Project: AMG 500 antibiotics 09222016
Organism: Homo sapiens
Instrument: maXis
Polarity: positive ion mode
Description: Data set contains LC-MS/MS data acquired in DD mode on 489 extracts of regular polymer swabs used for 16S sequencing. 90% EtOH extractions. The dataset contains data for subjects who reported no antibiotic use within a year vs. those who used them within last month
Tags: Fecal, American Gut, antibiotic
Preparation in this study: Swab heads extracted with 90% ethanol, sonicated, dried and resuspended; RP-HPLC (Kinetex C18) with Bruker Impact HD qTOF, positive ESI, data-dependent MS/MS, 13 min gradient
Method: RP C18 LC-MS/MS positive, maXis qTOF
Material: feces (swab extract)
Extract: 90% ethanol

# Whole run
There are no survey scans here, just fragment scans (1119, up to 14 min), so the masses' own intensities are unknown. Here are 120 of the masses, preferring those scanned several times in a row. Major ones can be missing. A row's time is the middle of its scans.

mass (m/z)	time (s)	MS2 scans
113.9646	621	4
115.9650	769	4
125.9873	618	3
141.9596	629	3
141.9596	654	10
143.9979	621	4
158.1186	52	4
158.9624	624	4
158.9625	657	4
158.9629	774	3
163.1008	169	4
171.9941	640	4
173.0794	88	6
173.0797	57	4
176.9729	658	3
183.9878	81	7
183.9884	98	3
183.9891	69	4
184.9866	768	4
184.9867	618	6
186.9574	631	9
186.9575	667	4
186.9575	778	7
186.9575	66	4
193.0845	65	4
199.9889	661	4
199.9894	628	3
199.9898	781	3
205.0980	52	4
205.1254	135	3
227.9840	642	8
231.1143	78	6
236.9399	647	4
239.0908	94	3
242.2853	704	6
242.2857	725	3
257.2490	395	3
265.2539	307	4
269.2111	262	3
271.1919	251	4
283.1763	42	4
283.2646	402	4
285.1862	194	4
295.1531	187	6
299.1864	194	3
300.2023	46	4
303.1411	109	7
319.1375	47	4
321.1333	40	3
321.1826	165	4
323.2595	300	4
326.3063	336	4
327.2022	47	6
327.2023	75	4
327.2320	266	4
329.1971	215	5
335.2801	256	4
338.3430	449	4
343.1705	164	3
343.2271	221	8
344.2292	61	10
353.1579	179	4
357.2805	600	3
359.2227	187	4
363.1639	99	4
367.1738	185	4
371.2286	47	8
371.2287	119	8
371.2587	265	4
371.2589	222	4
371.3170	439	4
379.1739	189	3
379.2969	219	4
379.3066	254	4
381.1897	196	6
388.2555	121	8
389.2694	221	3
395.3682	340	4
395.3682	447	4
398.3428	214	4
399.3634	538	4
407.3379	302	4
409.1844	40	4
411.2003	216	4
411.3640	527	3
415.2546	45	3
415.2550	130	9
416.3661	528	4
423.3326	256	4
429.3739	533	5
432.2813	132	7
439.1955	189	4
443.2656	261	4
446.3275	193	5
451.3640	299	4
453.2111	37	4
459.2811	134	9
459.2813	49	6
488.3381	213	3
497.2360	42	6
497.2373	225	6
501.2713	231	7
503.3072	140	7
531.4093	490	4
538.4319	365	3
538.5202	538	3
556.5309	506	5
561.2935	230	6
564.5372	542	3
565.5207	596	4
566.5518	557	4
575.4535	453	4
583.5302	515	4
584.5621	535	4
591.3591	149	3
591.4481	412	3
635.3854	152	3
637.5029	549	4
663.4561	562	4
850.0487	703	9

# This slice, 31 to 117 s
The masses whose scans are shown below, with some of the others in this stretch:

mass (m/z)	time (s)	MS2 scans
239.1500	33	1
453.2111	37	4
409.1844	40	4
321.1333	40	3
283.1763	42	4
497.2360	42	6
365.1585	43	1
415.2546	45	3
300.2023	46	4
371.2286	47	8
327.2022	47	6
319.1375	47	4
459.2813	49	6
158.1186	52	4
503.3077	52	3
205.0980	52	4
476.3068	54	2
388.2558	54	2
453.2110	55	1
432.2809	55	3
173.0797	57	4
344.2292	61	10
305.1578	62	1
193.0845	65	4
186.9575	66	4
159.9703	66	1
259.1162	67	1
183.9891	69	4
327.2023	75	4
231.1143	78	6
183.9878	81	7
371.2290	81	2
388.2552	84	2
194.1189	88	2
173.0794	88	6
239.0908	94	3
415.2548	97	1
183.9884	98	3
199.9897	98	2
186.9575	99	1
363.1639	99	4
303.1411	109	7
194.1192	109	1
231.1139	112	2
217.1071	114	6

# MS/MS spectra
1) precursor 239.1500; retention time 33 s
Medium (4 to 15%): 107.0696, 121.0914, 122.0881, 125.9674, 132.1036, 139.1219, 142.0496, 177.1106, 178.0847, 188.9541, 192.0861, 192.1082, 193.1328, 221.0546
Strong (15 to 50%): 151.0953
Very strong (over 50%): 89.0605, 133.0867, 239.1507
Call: Likely pentaethylene glycol, OCCOCCOCCOCCOCCO or a close isomer (C10H22O6, [M+H]+).
Chance of each structure for C10H22O6 [M+H]+: 0.43 pentaethylene glycol, OCCOCCOCCOCCOCCO | 0.57 other
Peak formulas, by exact mass: m/z 239.1507 C10H23O6+ (precursor) | m/z 133.0867 C6H13O3+ (C4H10O3 lost) | m/z 89.0605 C4H9O2+ (C6H14O4 lost)

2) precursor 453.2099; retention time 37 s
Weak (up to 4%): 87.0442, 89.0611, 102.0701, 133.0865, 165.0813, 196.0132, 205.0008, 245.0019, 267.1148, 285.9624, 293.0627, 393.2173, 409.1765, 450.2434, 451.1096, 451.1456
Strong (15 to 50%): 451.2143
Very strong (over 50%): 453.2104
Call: By mass alone: 133.0865 C6H13O3+, 87.0442 C4H7O2+.

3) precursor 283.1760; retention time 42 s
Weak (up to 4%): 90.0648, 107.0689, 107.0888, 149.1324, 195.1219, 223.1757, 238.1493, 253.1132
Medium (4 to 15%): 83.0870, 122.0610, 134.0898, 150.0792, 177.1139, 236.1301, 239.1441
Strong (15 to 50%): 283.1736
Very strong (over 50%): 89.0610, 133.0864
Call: Tentatively Hexaethylene glycol, OCCOCCOCCOCCOCCOCCO (C12H26O7, [M+H]+). This scan alone may not settle the call.
Chance of each structure for C12H26O7 [M+H]+: 0.54 Hexaethylene glycol, OCCOCCOCCOCCOCCOCCO | 0.46 other
Peak formulas, by exact mass: m/z 283.1736 C12H27O7+ (precursor) | m/z 177.1139 C8H17O4+ (C4H10O3 lost) | m/z 133.0864 C6H13O3+ (C6H14O4 lost) | m/z 89.0610 C4H9O2+ (C8H18O5 lost) | m/z 83.0870 C6H11+

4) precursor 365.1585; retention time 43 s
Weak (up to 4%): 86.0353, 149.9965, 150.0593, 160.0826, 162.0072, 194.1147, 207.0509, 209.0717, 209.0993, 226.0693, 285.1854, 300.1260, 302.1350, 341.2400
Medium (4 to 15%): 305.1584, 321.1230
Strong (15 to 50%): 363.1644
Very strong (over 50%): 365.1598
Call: Ion formula probably C14H30KO8+. Another ion of the same compound would help confirm this.

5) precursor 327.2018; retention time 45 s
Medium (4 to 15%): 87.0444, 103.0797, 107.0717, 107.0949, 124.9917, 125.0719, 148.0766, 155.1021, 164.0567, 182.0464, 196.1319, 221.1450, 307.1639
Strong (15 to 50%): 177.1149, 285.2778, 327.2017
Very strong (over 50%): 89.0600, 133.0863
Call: Tentatively heptaethylene glycol, OCCOCCOCCOCCOCCOCCOCCO (C14H30O8, [M+H]+). Likely class: Organooxygen compounds.
Chance of each structure for C14H30O8 [M+H]+: 0.58 heptaethylene glycol, OCCOCCOCCOCCOCCOCCOCCO | 0.42 other
Peak formulas, by exact mass: m/z 327.2017 C14H31O8+ (precursor) | m/z 133.0863 C6H13O3+ (C8H18O5 lost) | m/z 107.0717 C4H11O3+ | m/z 89.0600 C4H9O2+ | m/z 87.0444 C4H7O2+

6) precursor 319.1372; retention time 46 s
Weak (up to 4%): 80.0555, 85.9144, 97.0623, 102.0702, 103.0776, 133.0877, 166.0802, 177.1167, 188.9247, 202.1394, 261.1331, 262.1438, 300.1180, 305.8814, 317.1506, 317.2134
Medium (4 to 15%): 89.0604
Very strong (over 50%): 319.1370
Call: By mass alone: 89.0604 C4H9O2+. Often a marker: 89.0604 (polyethylene glycol unit); isomers are possible.

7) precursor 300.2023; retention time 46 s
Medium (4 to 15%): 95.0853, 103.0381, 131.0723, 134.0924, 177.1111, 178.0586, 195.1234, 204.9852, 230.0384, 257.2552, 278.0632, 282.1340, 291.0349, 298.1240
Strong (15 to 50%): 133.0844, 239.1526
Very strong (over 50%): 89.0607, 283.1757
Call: Elutes with scan 3, and the two masses fit one molecule, C12H26O7, as [M+H]+ there and [M+NH4]+ here. The ion is then C12H30NO7+.

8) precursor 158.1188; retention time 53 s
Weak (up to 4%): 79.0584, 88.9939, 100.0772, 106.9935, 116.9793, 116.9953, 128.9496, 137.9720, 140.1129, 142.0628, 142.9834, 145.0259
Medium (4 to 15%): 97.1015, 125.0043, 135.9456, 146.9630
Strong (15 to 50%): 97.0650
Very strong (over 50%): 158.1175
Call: Ion formula probably C8H16NO2+. This scan alone may not settle the call.
Peak formulas, by exact mass: m/z 158.1175 C8H16NO2+ (precursor) | m/z 100.0772 C5H10NO+ (C3H6O lost) | m/z 97.1015 C7H13+ (CH3NO2 lost) | m/z 97.0650 C6H9O+ (C2H7NO lost)

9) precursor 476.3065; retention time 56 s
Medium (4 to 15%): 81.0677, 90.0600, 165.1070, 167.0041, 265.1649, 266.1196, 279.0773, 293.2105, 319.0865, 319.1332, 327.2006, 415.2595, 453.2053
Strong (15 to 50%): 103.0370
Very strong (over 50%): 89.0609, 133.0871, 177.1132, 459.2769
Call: [M+NH4]+ of C20H42O11, probably decaethylene glycol, OCCOCCOCCOCCOCCOCCOCCOCCOCCOCCO.
Chance of each structure for C20H42O11 [M+NH4]+: 0.83 decaethylene glycol, OCCOCCOCCOCCOCCOCCOCCOCCOCCOCCO | 0.17 other
Peak formulas, by exact mass: m/z 177.1132 C8H17O4+ (piece *CCOCCOCCOCCO) | m/z 133.0871 C6H13O3+ (piece *CCOCCOCCO) | m/z 89.0609 C4H9O2+ (piece *CCOCCO)

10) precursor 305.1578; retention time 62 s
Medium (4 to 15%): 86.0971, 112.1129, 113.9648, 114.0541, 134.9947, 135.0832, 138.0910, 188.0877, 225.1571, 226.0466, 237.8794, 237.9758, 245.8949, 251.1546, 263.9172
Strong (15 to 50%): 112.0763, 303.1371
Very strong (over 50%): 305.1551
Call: By mass alone: 112.1129 C7H14N+, 112.0763 C6H10NO+, 86.0971 C5H12N+. Often a marker: 86.0971 (leucine or isoleucine immonium); isomers are possible.

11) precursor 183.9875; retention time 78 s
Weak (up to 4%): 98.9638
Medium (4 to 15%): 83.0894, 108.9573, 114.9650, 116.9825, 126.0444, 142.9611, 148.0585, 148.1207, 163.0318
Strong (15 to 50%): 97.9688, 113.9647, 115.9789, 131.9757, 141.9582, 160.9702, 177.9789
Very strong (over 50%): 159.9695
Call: Reads as inorganic or metal-containing ion.

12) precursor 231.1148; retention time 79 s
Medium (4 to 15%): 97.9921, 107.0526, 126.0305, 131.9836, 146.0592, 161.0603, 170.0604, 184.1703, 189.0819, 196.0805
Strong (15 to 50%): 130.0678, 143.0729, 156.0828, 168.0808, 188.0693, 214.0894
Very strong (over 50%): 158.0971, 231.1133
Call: Mass differences fit NH3 to 214.0894, C2H5NO2 to 156.0828. By mass alone: 158.0971 C11H12N+.

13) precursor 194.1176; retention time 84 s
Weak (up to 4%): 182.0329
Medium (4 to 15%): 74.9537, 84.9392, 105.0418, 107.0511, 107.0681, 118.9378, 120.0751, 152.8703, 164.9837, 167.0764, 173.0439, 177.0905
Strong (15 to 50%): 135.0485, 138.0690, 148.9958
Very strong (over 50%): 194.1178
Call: Ion formula probably C11H16NO2+. This scan alone may not settle the call.

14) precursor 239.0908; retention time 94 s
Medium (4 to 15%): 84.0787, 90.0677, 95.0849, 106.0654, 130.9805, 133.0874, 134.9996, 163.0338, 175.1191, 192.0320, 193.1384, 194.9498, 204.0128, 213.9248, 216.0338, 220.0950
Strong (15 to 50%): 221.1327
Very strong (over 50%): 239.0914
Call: Ion formula probably C10H16NaO5+. This scan alone may not settle the call.

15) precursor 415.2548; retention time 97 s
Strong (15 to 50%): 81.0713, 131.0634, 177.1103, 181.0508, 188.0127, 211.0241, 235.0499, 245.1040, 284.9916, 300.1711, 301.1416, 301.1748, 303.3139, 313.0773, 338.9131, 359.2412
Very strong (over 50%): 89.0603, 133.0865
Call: [M+H]+ of C18H38O10, probably Nonaethylene glycol, OCCOCCOCCOCCOCCOCCOCCOCCOCCO. Much of the strong signal is not assigned to this ion.

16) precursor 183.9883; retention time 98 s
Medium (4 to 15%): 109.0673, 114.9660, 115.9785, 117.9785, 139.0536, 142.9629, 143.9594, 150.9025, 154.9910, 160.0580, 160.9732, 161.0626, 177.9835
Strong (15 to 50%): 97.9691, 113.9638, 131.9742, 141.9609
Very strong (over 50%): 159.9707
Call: Reads as inorganic or metal-containing ion.

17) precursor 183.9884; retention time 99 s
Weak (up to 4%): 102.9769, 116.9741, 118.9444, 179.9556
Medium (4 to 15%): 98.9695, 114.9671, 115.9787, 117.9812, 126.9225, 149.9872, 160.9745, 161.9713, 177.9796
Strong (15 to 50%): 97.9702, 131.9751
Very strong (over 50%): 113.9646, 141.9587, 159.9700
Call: Reads as inorganic or metal-containing ion.

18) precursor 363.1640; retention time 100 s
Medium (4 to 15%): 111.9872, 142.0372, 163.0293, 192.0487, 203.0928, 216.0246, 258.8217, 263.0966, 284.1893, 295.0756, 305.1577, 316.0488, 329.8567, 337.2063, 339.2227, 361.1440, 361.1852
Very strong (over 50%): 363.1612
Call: No annotation.

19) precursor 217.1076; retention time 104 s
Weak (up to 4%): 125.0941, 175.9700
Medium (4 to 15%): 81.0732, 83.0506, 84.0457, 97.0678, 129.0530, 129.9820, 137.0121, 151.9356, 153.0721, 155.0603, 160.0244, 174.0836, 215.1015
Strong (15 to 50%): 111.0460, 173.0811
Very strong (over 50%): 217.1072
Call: Ion formula probably C10H17O5+. Another ion of the same compound would help confirm this.

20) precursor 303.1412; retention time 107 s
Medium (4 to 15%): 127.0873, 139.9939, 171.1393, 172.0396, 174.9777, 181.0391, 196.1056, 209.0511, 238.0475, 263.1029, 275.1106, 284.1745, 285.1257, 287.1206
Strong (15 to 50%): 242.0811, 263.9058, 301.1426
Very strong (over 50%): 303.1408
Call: Mass differences fit C2H4 to 275.1106. By mass alone: 171.1393 C10H19O2+.

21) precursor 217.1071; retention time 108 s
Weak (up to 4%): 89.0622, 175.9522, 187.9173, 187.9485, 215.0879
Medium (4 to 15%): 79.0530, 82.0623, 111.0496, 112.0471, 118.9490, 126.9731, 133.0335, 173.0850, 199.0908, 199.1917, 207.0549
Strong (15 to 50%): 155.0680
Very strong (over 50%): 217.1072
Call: Ion formula probably C10H17O5+. The call may need more than this one scan.

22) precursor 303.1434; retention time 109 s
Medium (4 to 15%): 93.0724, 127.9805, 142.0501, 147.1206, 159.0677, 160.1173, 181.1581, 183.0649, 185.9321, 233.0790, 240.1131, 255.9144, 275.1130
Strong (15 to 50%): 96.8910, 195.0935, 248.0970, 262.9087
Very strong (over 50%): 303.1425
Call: Mass differences fit C2H4 to 275.1130. By mass alone: 142.0501 C6H8NO3+.

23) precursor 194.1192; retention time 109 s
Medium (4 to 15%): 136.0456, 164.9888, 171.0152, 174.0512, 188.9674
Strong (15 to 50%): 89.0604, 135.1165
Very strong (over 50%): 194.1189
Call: Ion formula probably C11H16NO2+. This scan alone may not settle the call.

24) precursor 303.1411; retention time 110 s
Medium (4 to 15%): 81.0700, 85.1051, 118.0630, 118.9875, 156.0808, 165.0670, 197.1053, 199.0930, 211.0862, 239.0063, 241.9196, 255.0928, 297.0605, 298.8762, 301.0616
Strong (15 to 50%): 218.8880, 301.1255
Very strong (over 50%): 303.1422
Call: By mass alone: 81.0700 C6H9+.

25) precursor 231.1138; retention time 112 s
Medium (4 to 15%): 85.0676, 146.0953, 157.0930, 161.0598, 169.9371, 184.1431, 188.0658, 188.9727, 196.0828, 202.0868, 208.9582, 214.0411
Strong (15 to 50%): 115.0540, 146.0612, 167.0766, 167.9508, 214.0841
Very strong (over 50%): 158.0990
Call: Composition C13H15N2O2+; not identified further. Much of the strong signal is not assigned to this ion.

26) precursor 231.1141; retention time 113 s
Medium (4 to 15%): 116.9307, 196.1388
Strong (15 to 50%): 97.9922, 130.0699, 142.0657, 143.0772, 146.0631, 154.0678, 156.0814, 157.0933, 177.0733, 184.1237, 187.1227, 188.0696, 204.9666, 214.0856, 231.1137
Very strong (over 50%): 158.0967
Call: Likely formula C13H14N2O2 ([M+H]+, ion C13H15N2O2+).

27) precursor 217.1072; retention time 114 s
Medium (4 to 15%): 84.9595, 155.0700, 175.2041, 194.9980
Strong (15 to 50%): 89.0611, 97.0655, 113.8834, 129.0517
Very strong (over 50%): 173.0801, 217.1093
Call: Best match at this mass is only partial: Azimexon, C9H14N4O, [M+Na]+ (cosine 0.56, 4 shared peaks). By mass alone: 97.0655 C6H9O+.

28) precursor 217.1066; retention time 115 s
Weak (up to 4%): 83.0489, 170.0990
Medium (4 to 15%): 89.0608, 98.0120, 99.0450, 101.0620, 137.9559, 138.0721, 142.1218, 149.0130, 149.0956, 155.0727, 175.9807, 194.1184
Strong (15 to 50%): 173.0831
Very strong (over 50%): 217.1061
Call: Ion formula probably C9H14N4NaO+.

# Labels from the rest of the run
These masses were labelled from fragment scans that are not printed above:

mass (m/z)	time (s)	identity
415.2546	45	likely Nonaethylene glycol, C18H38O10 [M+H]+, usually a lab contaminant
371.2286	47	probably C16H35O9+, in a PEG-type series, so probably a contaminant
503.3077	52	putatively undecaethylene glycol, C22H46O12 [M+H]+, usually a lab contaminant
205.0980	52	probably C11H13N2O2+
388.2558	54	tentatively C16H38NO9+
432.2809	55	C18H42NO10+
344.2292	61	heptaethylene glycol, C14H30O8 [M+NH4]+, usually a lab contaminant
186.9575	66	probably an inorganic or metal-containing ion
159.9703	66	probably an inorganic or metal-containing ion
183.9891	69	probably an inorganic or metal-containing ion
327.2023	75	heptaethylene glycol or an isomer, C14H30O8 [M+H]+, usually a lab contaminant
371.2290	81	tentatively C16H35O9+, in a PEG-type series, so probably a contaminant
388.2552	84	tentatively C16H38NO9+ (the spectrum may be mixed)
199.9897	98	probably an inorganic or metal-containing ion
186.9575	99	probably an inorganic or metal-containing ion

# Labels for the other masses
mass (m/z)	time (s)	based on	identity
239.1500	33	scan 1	likely pentaethylene glycol or an isomer, C10H22O6 [M+H]+, usually a lab contaminant
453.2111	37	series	probably an ethoxylated polymer, in a series 44.026 Da apart in neutral mass
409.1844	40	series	probably an ethoxylated polymer, in a series 44.026 Da apart in neutral mass
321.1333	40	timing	probably [M+K]+ of the molecule that gives 283.1763 (tentatively Hexaethylene glycol), usually a lab contaminant
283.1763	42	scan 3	tentatively Hexaethylene glycol, C12H26O7 [M+H]+, usually a lab contaminant
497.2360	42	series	probably an ethoxylated polymer, in a series 44.026 Da apart in neutral mass
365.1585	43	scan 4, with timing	probably [M+K]+ of the molecule that gives 327.2022 (tentatively heptaethylene glycol), usually a lab contaminant
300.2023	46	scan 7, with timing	probably [M+NH4]+ of the molecule that gives 283.1763 (tentatively Hexaethylene glycol), usually a lab contaminant
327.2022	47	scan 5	tentatively heptaethylene glycol, C14H30O8 [M+H]+, usually a lab contaminant
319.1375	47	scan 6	not assigned
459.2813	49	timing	probably [M+H]+ of the molecule that gives 476.3068 (likely decaethylene glycol), usually a lab contaminant
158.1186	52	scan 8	tentatively C8H16NO2+
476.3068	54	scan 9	likely decaethylene glycol, C20H42O11 [M+NH4]+, usually a lab contaminant
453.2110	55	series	probably an ethoxylated polymer, in a series 44.026 Da apart in neutral mass
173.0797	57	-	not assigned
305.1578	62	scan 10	not assigned
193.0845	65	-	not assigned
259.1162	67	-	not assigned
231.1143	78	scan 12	not assigned
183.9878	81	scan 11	probably an inorganic or metal-containing ion
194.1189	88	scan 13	tentatively C11H16NO2+
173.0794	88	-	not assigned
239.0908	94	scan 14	tentatively C10H16NaO5+
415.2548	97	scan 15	likely Nonaethylene glycol, C18H38O10 [M+H]+ (the spectrum may be mixed), usually a lab contaminant
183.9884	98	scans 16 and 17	probably an inorganic or metal-containing ion
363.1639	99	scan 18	not assigned
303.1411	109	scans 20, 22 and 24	not assigned
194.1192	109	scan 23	tentatively C11H16NO2+
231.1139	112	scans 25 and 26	probably C13H14N2O2 [M+H]+
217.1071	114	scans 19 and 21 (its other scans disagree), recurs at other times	tentatively C10H17O5+ (perhaps background, or a peak's tail)

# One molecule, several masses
- At 42 s, 3 masses probably come from one molecule, tentatively Hexaethylene glycol (C12H26O7), usually a lab contaminant: 283.1763 [M+H]+, 300.2023 [M+NH4]+ and 321.1333 [M+K]+.
- At 47 s, 2 masses probably come from one molecule, tentatively heptaethylene glycol (C14H30O8), usually a lab contaminant: 327.2022 [M+H]+ and 365.1585 [M+K]+.
- At 54 s, 2 masses probably come from one molecule, likely decaethylene glycol (C20H42O11), usually a lab contaminant: 476.3068 [M+NH4]+ and 459.2813 [M+H]+.